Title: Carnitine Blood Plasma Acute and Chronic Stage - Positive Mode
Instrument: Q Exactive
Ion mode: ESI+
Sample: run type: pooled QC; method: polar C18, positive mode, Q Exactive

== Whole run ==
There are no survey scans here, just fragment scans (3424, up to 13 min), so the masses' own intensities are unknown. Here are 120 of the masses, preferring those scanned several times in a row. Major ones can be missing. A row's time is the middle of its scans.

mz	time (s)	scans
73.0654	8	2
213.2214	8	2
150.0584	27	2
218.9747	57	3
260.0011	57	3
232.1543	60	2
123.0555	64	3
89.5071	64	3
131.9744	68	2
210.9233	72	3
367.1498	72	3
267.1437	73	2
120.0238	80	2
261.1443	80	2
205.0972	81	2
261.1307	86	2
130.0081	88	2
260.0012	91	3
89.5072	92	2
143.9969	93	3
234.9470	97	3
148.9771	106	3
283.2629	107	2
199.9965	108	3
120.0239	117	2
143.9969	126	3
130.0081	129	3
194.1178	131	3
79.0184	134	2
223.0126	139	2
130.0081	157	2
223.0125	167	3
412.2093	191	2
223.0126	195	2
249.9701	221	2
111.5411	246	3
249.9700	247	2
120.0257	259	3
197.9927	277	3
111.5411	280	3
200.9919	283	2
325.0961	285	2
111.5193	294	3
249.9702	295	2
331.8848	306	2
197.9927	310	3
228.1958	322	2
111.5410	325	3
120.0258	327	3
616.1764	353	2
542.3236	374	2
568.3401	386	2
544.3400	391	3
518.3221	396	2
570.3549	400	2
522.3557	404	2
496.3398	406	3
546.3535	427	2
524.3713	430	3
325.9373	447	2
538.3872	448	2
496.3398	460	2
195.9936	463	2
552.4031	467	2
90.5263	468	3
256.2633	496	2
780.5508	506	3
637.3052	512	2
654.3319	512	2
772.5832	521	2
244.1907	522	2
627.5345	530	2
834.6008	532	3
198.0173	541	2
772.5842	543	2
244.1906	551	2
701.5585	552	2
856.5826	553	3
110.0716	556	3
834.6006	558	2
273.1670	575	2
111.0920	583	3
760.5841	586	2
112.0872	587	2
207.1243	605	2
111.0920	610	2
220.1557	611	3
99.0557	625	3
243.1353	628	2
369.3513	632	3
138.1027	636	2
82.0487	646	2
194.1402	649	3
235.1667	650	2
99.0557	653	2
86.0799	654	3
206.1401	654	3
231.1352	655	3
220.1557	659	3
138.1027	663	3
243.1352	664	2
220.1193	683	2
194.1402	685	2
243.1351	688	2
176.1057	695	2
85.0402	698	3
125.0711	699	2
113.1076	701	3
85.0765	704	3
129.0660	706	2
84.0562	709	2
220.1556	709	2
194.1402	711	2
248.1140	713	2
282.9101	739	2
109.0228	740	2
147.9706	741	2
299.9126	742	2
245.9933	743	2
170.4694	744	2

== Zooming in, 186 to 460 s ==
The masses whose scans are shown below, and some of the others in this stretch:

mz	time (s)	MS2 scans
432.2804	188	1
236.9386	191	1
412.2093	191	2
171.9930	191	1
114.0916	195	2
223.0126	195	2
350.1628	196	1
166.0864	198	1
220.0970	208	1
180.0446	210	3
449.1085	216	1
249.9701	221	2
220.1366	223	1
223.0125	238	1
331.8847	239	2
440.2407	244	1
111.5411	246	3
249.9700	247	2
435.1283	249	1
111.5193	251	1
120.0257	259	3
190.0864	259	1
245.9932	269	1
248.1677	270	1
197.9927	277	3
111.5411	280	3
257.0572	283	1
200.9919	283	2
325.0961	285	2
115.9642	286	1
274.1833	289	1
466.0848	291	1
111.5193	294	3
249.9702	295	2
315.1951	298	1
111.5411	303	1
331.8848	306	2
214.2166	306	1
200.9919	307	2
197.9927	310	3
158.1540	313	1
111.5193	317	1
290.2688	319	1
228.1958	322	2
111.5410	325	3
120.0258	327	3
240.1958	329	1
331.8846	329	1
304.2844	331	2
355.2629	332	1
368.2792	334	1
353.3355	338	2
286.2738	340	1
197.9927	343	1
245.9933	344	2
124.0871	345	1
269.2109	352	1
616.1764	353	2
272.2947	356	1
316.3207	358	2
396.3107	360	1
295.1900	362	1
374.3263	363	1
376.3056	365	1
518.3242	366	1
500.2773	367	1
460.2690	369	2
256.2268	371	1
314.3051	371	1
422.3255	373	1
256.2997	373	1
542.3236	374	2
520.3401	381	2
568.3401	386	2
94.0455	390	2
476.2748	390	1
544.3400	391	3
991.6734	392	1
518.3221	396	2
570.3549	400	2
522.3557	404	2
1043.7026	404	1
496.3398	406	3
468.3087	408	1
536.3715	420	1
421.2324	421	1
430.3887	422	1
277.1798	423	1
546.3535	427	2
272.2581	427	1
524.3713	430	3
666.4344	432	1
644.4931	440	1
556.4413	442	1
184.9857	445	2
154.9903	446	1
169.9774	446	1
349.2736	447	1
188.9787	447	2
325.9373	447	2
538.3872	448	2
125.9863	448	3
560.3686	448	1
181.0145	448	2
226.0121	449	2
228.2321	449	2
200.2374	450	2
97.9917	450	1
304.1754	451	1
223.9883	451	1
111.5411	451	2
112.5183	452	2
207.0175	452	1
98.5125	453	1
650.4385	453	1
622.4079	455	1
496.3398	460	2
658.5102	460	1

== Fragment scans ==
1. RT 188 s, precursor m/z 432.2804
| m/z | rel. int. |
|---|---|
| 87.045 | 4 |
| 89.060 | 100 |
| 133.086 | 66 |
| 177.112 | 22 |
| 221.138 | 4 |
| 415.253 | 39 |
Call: Likely Nonaethylene glycol, OCCOCCOCCOCCOCCOCCOCCOCCOCCO (C18H38O10, [M+NH4]+). Confidence 0.88. Class: Organooxygen compounds.
Assigned peaks:
- 177.112 = C8H17O4+ (*CCOCCOCCOCCO)
- 133.086 = C6H13O3+ (*CCOCCOCCO)
- 89.060 = C4H9O2+ (*CCOCCO)
Possible structures for C18H38O10 [M+NH4]+ (probability):
- Nonaethylene glycol, OCCOCCOCCOCCOCCOCCOCCOCCOCCO (0.88)
- not listed (0.12)

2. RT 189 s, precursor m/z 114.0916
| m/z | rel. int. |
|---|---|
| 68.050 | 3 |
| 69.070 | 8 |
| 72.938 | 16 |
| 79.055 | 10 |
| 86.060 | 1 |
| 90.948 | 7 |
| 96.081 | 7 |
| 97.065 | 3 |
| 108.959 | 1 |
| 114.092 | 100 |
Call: Ion C6H12NO+, likely [M+H]+ of C6H11NO; structure open. Confidence 0.77.
Assigned peaks:
- 114.092 = precursor
- 97.065 = C6H9O+ loss of NH3
- 96.081 = C6H10N+ loss of H2O
- 86.060 = C4H8NO+ loss of C2H4
- 79.055 = C6H7+ loss of H2O + NH3
- 69.070 = C5H9+ loss of CH3NO
- 68.050 = C4H6N+ loss of C2H6O
Possible structures (probability):
- Caprolactam, OC1=NCCCCC1 as [M+H]+ (0.12)
- Aminocaproic acid, NCCCCCC(=O)O as [M+H-H2O]+ (0.04)
- Leucine, CC(C)CC(N)C(=O)O as [M+H-H2O]+ (0.04)
- 3-iminohexan-2-one, CCCC(=N)C(C)=O as [M+H]+ (0.03)
- not listed (0.77)

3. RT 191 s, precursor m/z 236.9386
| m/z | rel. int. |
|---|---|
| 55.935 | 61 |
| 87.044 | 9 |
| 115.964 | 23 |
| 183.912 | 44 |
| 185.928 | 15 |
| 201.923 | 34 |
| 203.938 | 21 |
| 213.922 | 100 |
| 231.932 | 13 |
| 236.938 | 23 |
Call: Likely inorganic or metal-containing ion. Confidence 0.80.

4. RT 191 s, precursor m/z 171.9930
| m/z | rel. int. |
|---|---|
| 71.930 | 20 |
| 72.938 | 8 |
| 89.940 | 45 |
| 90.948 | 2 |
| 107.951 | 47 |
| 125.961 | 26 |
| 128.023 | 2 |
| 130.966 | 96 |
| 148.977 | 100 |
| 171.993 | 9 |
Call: Likely inorganic or metal-containing ion. Confidence 0.80.

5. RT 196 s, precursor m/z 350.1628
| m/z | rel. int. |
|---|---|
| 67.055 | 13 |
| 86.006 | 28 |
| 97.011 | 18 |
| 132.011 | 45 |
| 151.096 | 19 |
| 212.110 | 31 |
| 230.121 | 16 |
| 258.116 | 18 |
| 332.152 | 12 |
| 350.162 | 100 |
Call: Ion C15H28NO6S+, likely [M+H]+ of C15H27NO6S; structure open. Confidence 0.88. Class: Carboxylic acids and derivatives.
Assigned peaks:
- 350.162 = precursor
- 332.152 = C15H26NO5S+ loss of H2O
- 258.116 = C12H20NO3S+ loss of C3H8O3
- 212.110 = C11H18NOS+
- 151.096 = C6H15O4+
- 132.011 = C4H6NO2S+
- 97.011 = C5H5S+
- 86.006 = C3H4NS+
- 67.055 = C5H7+
Possible structures for C15H27NO6S [M+H]+ (probability):
- O=C(CCCCCCCC1NC(C(=O)O)CS1)OCC(O)CO (in silico) (0.22)
- not listed (0.78)

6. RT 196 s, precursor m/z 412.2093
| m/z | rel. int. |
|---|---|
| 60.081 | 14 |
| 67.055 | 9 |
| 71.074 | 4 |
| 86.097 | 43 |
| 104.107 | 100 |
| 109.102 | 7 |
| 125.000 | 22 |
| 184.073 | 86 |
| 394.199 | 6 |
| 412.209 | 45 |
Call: Tentatively the lipid LPC 9:1;O (C17H34NO8P, [M+H]+). Confidence 0.76.
Assigned peaks:
- 412.209 = precursor
- 394.199 = C17H33NO7P+ loss of H2O
- 184.073 = C5H15NO4P+
- 125.000 = C2H6O4P+
- 109.102 = C8H13+
- 104.107 = C5H14NO+
- 86.097 = C5H12N+
- 67.055 = C5H7+
- 60.081 = C3H10N+

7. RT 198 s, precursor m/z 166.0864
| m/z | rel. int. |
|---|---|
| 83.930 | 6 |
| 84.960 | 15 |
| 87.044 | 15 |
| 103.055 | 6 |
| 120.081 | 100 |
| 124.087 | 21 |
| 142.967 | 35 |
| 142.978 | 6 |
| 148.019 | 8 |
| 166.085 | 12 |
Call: The ion is C9H12NO2+. Possibly formed in the source. Confidence 0.91.
Assigned peaks:
- 166.085 = precursor
- 120.081 = C8H10N+ loss of CH2O2
- 103.055 = C8H7+ loss of CH5NO2
- 87.044 = C4H7O2+ loss of C5H5N

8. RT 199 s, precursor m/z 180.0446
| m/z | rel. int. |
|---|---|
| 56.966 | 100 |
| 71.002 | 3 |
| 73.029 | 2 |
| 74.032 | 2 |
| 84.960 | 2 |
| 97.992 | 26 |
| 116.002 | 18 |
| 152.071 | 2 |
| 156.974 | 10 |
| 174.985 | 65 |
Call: Reads as calcium adduct ion (CaC6H10N3O+). Confidence 0.59.

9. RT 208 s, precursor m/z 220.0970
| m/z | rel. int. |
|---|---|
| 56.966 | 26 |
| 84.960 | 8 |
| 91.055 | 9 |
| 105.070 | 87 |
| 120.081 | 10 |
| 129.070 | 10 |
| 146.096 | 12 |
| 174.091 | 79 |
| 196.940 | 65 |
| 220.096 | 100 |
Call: The ion is C12H14NO3+. Confidence 0.99.
Assigned peaks:
- 220.096 = precursor
- 174.091 = C11H12NO+ loss of CH2O2
- 146.096 = C10H12N+ loss of C2H2O3
- 129.070 = C10H9+ loss of C2H5NO3
- 120.081 = C8H10N+
- 105.070 = C8H9+
- 91.055 = C7H7+

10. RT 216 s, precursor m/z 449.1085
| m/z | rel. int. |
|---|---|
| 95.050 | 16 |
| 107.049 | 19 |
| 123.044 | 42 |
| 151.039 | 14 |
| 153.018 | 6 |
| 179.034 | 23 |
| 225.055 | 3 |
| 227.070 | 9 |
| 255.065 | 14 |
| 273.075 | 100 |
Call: The ion is C21H21O11+. Confidence 0.99.
Assigned peaks:
- 273.075 = C15H13O5+
- 255.065 = C15H11O4+
- 227.070 = C14H11O3+
- 179.034 = C9H7O4+
- 153.018 = C7H5O4+
- 151.039 = C8H7O3+
- 123.044 = C7H7O2+
- 107.049 = C7H7O+
- 95.050 = C6H7O+

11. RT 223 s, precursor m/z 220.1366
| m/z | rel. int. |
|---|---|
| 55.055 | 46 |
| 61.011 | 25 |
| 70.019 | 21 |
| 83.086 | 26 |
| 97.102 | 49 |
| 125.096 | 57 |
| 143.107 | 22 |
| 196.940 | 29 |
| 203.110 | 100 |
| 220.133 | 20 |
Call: Tentative composition C10H22NO2S+. Confidence 0.88.
Assigned peaks:
- 203.110 = C10H19O2S+ loss of NH3
- 143.107 = C8H15O2+ loss of C2H7NS
- 125.096 = C8H13O+
- 97.102 = C7H13+
- 83.086 = C6H11+
- 61.011 = C2H5S+
- 55.055 = C4H7+

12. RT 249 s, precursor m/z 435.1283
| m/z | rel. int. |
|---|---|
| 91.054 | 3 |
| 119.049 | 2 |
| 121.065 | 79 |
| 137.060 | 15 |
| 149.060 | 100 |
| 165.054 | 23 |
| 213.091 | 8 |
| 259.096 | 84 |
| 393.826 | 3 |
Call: Ion C21H23O10+, likely [M+H]+ of C21H22O10; structure open. Confidence 0.96.
Assigned peaks:
- 259.096 = C15H15O4+
- 213.091 = C14H13O2+
- 165.054 = C9H9O3+
- 149.060 = C9H9O2+
- 137.060 = C8H9O2+
- 121.065 = C8H9O+
Possible structures for C21H22O10 [M+H]+ (probability):
- CC(C(=O)c1ccc(OC2OC(C(=O)O)C(O)C(O)C2O)cc1O)c1ccc(O)cc1 (0.23)
- not listed (0.77)

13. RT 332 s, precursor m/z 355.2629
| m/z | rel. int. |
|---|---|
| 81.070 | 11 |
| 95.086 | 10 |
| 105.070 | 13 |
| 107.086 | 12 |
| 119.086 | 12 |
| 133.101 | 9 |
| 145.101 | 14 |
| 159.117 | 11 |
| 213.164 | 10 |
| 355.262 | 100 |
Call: The ion is C24H35O2+. Confidence 1.00. Class: Steroids and steroid derivatives.
Assigned peaks:
- 355.262 = precursor
- 213.164 = C16H21+
- 159.117 = C12H15+
- 145.101 = C11H13+
- 133.101 = C10H13+
- 119.086 = C9H11+
- 107.086 = C8H11+
- 105.070 = C8H9+
- 95.086 = C7H11+
- 81.070 = C6H9+

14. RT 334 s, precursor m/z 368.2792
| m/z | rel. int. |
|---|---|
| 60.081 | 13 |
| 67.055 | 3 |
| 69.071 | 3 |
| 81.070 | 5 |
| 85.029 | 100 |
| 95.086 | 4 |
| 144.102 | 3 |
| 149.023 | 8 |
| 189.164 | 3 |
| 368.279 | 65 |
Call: The ion is C21H38NO4+. Confidence 1.00. Class: Fatty Acyls.
Assigned peaks:
- 368.279 = precursor
- 149.023 = C8H5O3+
- 85.029 = C4H5O2+
- 81.070 = C6H9+
- 60.081 = C3H10N+

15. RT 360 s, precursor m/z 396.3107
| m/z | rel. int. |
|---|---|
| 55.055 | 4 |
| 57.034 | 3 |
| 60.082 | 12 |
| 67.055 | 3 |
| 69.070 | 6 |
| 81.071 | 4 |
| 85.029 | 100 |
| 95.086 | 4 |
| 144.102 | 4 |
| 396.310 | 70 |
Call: The ion is C23H42NO4+. Confidence 1.00. Class: Fatty Acyls.
Assigned peaks:
- 396.310 = precursor
- 85.029 = C4H5O2+
- 69.070 = C5H9+
- 60.082 = C3H10N+
- 55.055 = C4H7+

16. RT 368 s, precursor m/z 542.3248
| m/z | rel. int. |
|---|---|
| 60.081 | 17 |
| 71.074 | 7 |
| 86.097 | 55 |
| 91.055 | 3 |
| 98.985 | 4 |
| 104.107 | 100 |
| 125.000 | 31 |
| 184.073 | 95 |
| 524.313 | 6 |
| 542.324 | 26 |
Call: Fragments are those of a lysophosphatidylcholine. Mass fits LPC 20:5, C28H48NO7P, as [M+H]+.
Assigned peaks:
- 542.324 = precursor
- 524.313 = C28H47NO6P+ loss of H2O
- 184.073 = C5H15NO4P+
- 125.000 = C2H6O4P+
- 104.107 = C5H14NO+
- 98.985 = H4O4P+
- 86.097 = C5H12N+
- 60.081 = C3H10N+

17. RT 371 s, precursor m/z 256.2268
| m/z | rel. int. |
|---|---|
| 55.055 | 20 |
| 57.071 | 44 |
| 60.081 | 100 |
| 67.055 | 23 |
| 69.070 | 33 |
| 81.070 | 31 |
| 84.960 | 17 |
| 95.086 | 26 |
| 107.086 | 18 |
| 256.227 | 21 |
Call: The ion is C15H30NO2+. Confidence 0.99.
Assigned peaks:
- 256.227 = precursor
- 107.086 = C8H11+
- 95.086 = C7H11+
- 81.070 = C6H9+
- 69.070 = C5H9+
- 67.055 = C5H7+
- 57.071 = C4H9+
- 55.055 = C4H7+

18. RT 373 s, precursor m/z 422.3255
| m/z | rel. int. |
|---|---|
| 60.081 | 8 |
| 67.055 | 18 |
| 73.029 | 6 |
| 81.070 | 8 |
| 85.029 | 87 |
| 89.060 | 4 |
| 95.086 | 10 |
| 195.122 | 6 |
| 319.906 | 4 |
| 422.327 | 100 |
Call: Level 3: CAR 18:3 | C25H43NO4 | [M+H]+.
Assigned peaks:
- 422.327 = precursor
- 95.086 = C7H11+
- 85.029 = C4H5O2+
- 81.070 = C6H9+
- 73.029 = C3H5O2+
- 67.055 = C5H7+
- 60.081 = C3H10N+

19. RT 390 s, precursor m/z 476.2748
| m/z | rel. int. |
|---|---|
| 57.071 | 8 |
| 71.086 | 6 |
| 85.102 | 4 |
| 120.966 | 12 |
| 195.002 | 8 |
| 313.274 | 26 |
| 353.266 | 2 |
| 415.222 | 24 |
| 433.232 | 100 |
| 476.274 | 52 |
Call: C21H44NO7P, seen as [M+Na]+: LPE 16:0. Belongs to lysophosphatidylethanolamine.
Assigned peaks:
- 476.274 = precursor
- 415.222 = C19H37NaO6P+ loss of C2H7NO
- 353.266 = C19H38NaO4+
- 313.274 = C19H37O3+
- 85.102 = C6H13+
- 71.086 = C5H11+
- 57.071 = C4H9+

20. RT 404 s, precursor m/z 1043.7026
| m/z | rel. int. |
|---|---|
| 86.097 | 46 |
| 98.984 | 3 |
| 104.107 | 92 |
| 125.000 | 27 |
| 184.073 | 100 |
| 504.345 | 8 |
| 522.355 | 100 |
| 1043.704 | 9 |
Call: The ion is C52H105N2O14P2+. Confidence 0.99. Class: Glycerophospholipids.
Assigned peaks:
- 1043.704 = precursor
- 504.345 = C26H51NO6P+
- 184.073 = C5H15NO4P+
- 125.000 = C2H6O4P+
- 104.107 = C5H14NO+
- 86.097 = C5H12N+

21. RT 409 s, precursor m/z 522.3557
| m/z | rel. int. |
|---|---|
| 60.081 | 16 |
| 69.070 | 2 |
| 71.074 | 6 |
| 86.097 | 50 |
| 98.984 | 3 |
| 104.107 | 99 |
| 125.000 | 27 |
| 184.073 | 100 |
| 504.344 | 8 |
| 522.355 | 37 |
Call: lysophosphatidylcholine; LPC 18:1; C26H52NO7P; [M+H]+.
Assigned peaks:
- 522.355 = precursor
- 504.344 = C26H51NO6P+ loss of H2O
- 184.073 = C5H15NO4P+
- 125.000 = C2H6O4P+
- 104.107 = C5H14NO+
- 86.097 = C5H12N+
- 60.081 = C3H10N+

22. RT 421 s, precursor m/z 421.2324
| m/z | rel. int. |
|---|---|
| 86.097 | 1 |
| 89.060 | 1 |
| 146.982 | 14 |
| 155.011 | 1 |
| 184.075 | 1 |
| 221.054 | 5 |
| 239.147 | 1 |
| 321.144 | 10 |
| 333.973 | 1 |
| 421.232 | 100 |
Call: Ion C18H39NaO7P+, likely [M+Na]+ of C18H39O7P; structure open. Confidence 0.98. Class: Organic phosphoric acids and derivatives.
Assigned peaks:
- 421.232 = precursor
- 321.144 = C12H27NaO6P+
- 146.982 = C2H5NaO4P+
- 89.060 = C4H9O2+
Possible structures for C18H39O7P [M+Na]+ (probability):
- Tri(butoxyethyl)phosphate, CCCCOCCOP(=O)(OCCOCCCC)OCCOCCCC (0.17)
- not listed (0.83)

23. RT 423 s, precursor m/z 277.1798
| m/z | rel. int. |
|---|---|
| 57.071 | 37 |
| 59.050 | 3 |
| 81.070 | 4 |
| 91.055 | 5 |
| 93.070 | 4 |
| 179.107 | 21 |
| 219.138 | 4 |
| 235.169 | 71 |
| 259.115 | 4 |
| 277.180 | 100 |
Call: The ion is C17H25O3+. Confidence 0.99.
Assigned peaks:
- 277.180 = precursor
- 235.169 = C15H23O2+ loss of C2H2O
- 219.138 = C14H19O2+ loss of C3H6O
- 179.107 = C11H15O2+ loss of C6H10O
- 93.070 = C7H9+
- 91.055 = C7H7+
- 81.070 = C6H9+
- 59.050 = C3H7O+
- 57.071 = C4H9+

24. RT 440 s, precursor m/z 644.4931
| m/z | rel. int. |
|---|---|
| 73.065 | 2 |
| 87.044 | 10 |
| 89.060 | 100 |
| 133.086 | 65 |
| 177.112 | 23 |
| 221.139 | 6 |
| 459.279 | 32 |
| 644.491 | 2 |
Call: Ion C32H70NO11+, likely [M+NH4]+ of C32H66O11; structure open. Confidence 0.90. Class: Organooxygen compounds.
Assigned peaks:
- 644.491 = precursor
- 459.279 = C20H43O11+
- 221.139 = C10H21O5+
- 177.112 = C8H17O4+
- 133.086 = C6H13O3+
- 89.060 = C4H9O2+
- 87.044 = C4H7O2+
Possible structures for C32H66O11 [M+NH4]+ (probability):
- CCCCCCCCCCCCOCCOCCOCCOCCOCCOCCOCCOCCOCCOCCO (0.37)
- CC(C)CC(C)CC(CC(C)C)OCCOCCOCCOCCOCCOCCOCCOCCOCCOCCO (0.06)
- CCCCCCCCCCC(C)OCCOCCOCCOCCOCCOCCOCCOCCOCCOCCO (in silico) (0.04)
- not listed (0.53)

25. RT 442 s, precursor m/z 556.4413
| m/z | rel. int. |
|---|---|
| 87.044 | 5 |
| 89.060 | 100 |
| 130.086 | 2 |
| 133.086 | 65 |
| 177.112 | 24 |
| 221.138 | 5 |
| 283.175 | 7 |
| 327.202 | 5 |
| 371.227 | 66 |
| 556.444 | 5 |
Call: [M+NH4]+ of C28H58O9; probably Octaethylene glycol monododecyl ether, CCCCCCCCCCCCOCCOCCOCCOCCOCCOCCOCCOCCO or a near isomer. Confidence 0.74. Class: Organooxygen compounds.
Assigned peaks:
- 556.444 = precursor
- 371.227 = C16H35O9+
- 327.202 = C14H31O8+
- 283.175 = C12H27O7+
- 221.138 = C10H21O5+
- 177.112 = C8H17O4+
- 133.086 = C6H13O3+
- 89.060 = C4H9O2+
- 87.044 = C4H7O2+

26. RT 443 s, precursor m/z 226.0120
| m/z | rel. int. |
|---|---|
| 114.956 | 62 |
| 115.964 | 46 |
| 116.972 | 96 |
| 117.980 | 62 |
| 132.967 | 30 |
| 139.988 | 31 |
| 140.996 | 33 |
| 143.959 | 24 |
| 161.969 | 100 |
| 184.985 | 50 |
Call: Likely inorganic or metal-containing ion. Confidence 0.80.

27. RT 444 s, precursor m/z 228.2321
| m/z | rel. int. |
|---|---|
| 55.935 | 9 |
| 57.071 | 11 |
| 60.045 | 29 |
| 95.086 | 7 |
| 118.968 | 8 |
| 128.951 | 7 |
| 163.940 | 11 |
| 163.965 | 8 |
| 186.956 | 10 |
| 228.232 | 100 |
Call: Ion C14H30NO+, likely [M+H]+ of C14H29NO; structure open.

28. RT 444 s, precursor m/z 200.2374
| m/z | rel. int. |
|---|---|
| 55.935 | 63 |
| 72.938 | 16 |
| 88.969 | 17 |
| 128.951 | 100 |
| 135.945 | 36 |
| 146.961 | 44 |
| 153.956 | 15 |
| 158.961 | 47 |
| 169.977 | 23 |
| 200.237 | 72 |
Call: Tentative composition C13H30N+. The call may need more than this one scan. Some main peaks are unassigned, so the spectrum may be mixed.

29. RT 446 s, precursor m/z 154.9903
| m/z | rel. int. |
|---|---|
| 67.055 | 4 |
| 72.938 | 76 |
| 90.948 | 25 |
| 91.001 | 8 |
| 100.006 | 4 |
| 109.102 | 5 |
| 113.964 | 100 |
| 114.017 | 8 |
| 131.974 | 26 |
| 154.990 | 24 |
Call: Likely inorganic or metal-containing ion. Confidence 0.80.

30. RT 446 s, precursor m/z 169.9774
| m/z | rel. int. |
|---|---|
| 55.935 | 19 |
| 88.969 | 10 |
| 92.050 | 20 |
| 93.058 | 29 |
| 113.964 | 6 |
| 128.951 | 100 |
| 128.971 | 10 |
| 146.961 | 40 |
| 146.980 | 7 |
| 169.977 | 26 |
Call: Likely inorganic or metal-containing ion. Confidence 0.80.

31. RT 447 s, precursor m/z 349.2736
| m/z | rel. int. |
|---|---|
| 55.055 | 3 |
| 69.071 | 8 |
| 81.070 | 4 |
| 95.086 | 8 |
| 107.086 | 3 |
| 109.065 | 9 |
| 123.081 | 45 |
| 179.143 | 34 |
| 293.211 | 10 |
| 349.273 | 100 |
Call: [M+H]+ of C22H36O3; a weak lead is 12,15-Epoxy-13,14-dimethyleicosa-10,12,14-trienoic acid, CCCCCc1oc(C=CCCCCCCCCC(=O)O)c(C)c1C or something close to it. Confidence 0.54. Class: Fatty Acyls.
Assigned peaks:
- 349.273 = precursor
- 293.211 = C18H29O3+ loss of C4H8
- 179.143 = C12H19O+
- 123.081 = C8H11O+
- 109.065 = C7H9O+
- 107.086 = C8H11+
- 95.086 = C7H11+
- 81.070 = C6H9+
- 69.071 = C5H9+
- 55.055 = C4H7+

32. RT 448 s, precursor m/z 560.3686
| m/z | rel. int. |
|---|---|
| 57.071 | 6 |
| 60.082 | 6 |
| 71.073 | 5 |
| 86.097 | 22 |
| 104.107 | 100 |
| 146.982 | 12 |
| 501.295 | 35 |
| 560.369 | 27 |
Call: Tentatively the lipid LPC 19:0 (C27H56NO7P, [M+Na]+). Confidence 0.50.
Assigned peaks:
- 560.369 = precursor
- 501.295 = C24H47NaO7P+ loss of C3H9N
- 146.982 = C2H5NaO4P+
- 104.107 = C5H14NO+
- 86.097 = C5H12N+
- 60.082 = C3H10N+
- 57.071 = C4H9+

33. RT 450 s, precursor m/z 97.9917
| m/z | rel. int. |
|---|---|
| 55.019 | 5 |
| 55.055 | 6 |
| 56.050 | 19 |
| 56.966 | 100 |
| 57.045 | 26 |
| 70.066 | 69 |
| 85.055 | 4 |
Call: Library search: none. No formula scored well.

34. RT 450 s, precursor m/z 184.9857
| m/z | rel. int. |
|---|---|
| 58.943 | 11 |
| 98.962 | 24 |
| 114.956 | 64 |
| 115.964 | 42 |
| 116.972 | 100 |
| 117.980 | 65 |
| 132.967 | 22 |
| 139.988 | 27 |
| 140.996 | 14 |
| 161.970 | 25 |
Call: Likely inorganic or metal-containing ion. Confidence 0.80.

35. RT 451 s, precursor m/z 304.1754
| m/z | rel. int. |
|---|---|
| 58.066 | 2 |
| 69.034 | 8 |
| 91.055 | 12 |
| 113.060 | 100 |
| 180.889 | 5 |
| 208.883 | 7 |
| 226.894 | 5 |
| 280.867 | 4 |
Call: Likely C=C(C)C(=O)OCCOCCOCCOC(=O)C(=C)C (C14H22O6, [M+NH4]+). Confidence 0.74.
Assigned peaks:
- 113.060 = C6H9O2+ (*CCOC(=O)C(=C)C)
- 91.055 = C7H7+
- 69.034 = C4H5O+ (*C(=O)C(=C)C)
Possible structures for C14H22O6 [M+NH4]+ (probability):
- C=C(C)C(=O)OCCOCCOCCOC(=O)C(=C)C (0.74)
- not listed (0.26)

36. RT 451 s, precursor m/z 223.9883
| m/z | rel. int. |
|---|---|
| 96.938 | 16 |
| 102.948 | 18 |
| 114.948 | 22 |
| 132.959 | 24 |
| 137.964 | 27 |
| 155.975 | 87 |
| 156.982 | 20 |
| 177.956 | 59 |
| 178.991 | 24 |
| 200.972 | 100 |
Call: Likely inorganic or metal-containing ion. Confidence 0.80.

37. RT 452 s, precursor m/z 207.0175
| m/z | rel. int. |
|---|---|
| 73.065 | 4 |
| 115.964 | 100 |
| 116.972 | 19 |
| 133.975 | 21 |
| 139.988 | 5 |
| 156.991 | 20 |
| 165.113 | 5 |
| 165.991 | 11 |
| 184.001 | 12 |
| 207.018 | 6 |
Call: Likely inorganic or metal-containing ion. Confidence 0.80.

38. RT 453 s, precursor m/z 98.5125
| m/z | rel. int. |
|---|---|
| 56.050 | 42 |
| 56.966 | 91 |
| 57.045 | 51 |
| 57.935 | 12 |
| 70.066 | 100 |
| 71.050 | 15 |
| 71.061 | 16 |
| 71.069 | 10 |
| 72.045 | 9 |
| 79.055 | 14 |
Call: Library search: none. No formula scored well.

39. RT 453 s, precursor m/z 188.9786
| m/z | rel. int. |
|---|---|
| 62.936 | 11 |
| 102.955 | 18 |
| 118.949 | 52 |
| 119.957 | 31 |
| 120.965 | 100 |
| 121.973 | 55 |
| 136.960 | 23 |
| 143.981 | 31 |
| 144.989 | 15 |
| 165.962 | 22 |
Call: Likely inorganic or metal-containing ion. Confidence 0.80.

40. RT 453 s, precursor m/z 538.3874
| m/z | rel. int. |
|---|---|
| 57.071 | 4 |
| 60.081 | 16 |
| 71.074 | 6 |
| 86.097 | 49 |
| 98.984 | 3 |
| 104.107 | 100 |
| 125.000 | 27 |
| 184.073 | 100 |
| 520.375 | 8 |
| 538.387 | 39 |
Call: Appears at about the same time as scan 32, and together they fit one molecule, C27H56NO7P, as [M+Na]+ there and [M+H]+ here. LPC 19:0, C27H56NO7P, [M+H]+; lysophosphatidylcholine by its class-specific fragments.
Assigned peaks:
- 538.387 = precursor
- 184.073 = C5H15NO4P+
- 125.000 = C2H6O4P+
- 104.107 = C5H14NO+
- 86.097 = C5H12N+
- 60.081 = C3H10N+

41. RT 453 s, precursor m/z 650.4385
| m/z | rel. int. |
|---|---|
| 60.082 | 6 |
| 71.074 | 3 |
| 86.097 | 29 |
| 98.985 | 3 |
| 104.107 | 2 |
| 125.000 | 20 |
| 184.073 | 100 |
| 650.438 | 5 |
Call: Probably PC 25:1;O, C33H65NO9P, as [M]+. Confidence 0.70.
Assigned peaks:
- 650.438 = precursor
- 184.073 = C5H15NO4P+
- 125.000 = C2H6O4P+
- 86.097 = C5H12N+
- 60.082 = C3H10N+

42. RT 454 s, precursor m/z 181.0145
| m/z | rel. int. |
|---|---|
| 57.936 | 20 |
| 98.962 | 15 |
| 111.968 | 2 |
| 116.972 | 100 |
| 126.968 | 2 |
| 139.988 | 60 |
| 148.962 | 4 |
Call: Likely inorganic or metal-containing ion. Confidence 0.80.

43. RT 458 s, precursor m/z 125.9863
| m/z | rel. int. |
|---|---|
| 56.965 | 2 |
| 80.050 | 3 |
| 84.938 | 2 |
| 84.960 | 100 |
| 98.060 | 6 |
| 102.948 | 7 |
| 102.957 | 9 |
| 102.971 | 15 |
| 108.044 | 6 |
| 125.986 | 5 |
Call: Reads as calcium adduct ion (CaC3H4NO2+). Confidence 0.65.

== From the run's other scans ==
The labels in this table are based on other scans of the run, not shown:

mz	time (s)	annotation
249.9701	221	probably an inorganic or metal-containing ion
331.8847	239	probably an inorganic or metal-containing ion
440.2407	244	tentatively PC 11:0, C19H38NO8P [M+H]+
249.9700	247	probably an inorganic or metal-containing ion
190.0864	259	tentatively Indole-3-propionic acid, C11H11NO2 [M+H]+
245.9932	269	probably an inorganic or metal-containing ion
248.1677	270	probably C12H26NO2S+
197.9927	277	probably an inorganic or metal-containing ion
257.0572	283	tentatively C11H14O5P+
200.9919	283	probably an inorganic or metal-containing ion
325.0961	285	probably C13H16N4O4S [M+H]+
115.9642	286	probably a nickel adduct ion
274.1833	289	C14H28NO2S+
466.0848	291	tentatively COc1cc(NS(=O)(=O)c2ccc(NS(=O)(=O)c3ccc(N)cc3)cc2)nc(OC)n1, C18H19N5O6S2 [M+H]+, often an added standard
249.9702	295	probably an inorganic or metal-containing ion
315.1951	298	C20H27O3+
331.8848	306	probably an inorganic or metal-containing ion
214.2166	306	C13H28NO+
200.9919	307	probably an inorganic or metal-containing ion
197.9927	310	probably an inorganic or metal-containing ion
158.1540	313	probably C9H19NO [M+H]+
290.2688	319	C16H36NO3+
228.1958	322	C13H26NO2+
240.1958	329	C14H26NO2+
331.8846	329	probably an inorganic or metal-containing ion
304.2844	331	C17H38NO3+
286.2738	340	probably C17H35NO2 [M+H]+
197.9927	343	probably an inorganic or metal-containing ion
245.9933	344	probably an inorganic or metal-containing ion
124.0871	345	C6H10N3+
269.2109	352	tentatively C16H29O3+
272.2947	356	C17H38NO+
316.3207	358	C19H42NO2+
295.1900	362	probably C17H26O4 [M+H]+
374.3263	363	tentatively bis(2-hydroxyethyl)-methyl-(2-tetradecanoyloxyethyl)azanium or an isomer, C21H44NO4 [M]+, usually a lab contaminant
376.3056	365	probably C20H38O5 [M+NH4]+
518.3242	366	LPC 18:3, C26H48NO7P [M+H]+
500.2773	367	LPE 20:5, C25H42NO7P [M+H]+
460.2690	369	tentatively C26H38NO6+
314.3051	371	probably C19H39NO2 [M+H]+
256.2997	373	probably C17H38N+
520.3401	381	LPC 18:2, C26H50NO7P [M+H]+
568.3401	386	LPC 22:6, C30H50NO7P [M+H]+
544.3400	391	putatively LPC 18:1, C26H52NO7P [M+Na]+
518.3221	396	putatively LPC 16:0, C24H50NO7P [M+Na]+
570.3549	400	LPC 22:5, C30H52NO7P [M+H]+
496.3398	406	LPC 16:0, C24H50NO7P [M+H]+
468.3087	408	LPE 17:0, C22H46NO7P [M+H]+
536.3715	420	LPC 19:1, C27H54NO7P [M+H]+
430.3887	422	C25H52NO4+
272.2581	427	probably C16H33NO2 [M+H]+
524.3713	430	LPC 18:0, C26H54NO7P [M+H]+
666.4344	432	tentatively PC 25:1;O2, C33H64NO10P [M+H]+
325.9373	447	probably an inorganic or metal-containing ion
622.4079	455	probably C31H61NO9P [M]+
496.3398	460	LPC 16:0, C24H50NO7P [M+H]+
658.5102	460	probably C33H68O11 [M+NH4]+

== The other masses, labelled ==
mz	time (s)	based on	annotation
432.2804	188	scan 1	likely Nonaethylene glycol, C18H38O10 [M+NH4]+, usually a lab contaminant
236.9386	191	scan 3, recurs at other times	probably an inorganic or metal-containing ion (perhaps background, or a peak's tail)
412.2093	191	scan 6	tentatively LPC 9:1;O, C17H34NO8P [M+H]+
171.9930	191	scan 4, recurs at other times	probably an inorganic or metal-containing ion (perhaps background, or a peak's tail)
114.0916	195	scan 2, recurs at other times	probably C6H11NO [M+H]+ (perhaps background, or a peak's tail)
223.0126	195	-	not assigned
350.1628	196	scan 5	probably C15H27NO6S [M+H]+
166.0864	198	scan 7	probably C9H12NO2+
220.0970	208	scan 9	C12H14NO3+
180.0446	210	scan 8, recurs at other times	probably a calcium adduct ion (perhaps background, or a peak's tail)
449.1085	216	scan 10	C21H21O11+
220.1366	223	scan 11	tentatively C10H22NO2S+
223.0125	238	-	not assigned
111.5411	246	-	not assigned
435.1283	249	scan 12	probably C21H22O10 [M+H]+
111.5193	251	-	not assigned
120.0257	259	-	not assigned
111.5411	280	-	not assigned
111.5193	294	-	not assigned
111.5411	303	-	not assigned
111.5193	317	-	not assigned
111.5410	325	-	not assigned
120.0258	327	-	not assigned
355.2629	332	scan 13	C24H35O2+
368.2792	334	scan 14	C21H38NO4+
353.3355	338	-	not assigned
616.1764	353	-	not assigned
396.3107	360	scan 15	C23H42NO4+
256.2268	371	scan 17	C15H30NO2+
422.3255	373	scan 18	CAR 18:3, C25H43NO4 [M+H]+
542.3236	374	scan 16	LPC 20:5, C28H48NO7P [M+H]+
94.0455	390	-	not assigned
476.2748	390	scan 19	putatively LPE 16:0, C21H44NO7P [M+Na]+
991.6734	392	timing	probably [2M+H]+ of the molecule that gives 518.3221 (putatively LPC 16:0)
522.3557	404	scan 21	LPC 18:1, C26H52NO7P [M+H]+
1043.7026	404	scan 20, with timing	probably [2M+H]+ of the molecule that gives 522.3557 (LPC 18:1)
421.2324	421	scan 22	probably C18H39O7P [M+Na]+
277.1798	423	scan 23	C17H25O3+
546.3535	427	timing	probably [M+Na]+ of the molecule that gives 524.3713 (LPC 18:0)
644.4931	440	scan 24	probably C32H66O11 [M+NH4]+
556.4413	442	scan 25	likely Octaethylene glycol monododecyl ether or an isomer, C28H58O9 [M+NH4]+, usually a lab contaminant
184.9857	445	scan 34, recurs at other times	probably an inorganic or metal-containing ion (perhaps background, or a peak's tail)
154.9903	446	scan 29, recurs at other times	probably an inorganic or metal-containing ion (perhaps background, or a peak's tail)
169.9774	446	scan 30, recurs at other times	probably an inorganic or metal-containing ion (perhaps background, or a peak's tail)
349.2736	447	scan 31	tentatively 12,15-Epoxy-13,14-dimethyleicosa-10,12,14-trienoic acid or an isomer, C22H36O3 [M+H]+
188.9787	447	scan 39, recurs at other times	probably an inorganic or metal-containing ion (perhaps background, or a peak's tail)
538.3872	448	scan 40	LPC 19:0, C27H56NO7P [M+H]+
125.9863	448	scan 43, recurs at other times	probably a calcium adduct ion (perhaps background, or a peak's tail)
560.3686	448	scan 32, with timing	probably [M+Na]+ of the molecule that gives 538.3872 (LPC 19:0)
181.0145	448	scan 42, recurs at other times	probably an inorganic or metal-containing ion (perhaps background, or a peak's tail)
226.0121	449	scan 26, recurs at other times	probably an inorganic or metal-containing ion (perhaps background, or a peak's tail)
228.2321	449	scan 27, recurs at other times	probably C14H29NO [M+H]+ (perhaps background, or a peak's tail)
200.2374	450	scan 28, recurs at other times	tentatively C13H30N+ (the spectrum may be mixed) (perhaps background, or a peak's tail)
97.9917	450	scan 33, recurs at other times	not assigned (perhaps background, or a peak's tail)
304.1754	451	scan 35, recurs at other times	likely C=C(C)C(=O)OCCOCCOCCOC(=O)C(=C)C, C14H22O6 [M+NH4]+, usually a lab contaminant (perhaps background, or a peak's tail)
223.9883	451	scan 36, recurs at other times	probably an inorganic or metal-containing ion (perhaps background, or a peak's tail)
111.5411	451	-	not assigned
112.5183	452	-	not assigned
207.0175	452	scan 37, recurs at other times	probably an inorganic or metal-containing ion (perhaps background, or a peak's tail)
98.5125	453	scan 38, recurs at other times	not assigned (perhaps background, or a peak's tail)
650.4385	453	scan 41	likely PC 25:1;O, C33H65NO9P [M]+

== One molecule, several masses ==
- At 396 s, 2 masses probably come from one molecule, putatively LPC 16:0 (C24H50NO7P): 518.3221 [M+Na]+ and 991.6734 [2M+H]+.
- At 404 s, 2 masses probably come from one molecule, LPC 18:1 (C26H52NO7P): 522.3557 [M+H]+ and 1043.7026 [2M+H]+.
- At 430 s, 2 masses probably come from one molecule, LPC 18:0 (C26H54NO7P): 524.3713 [M+H]+ and 546.3535 [M+Na]+.
- At 448 s, 2 masses probably come from one molecule, LPC 19:0 (C27H56NO7P): 538.3872 [M+H]+ and 560.3686 [M+Na]+.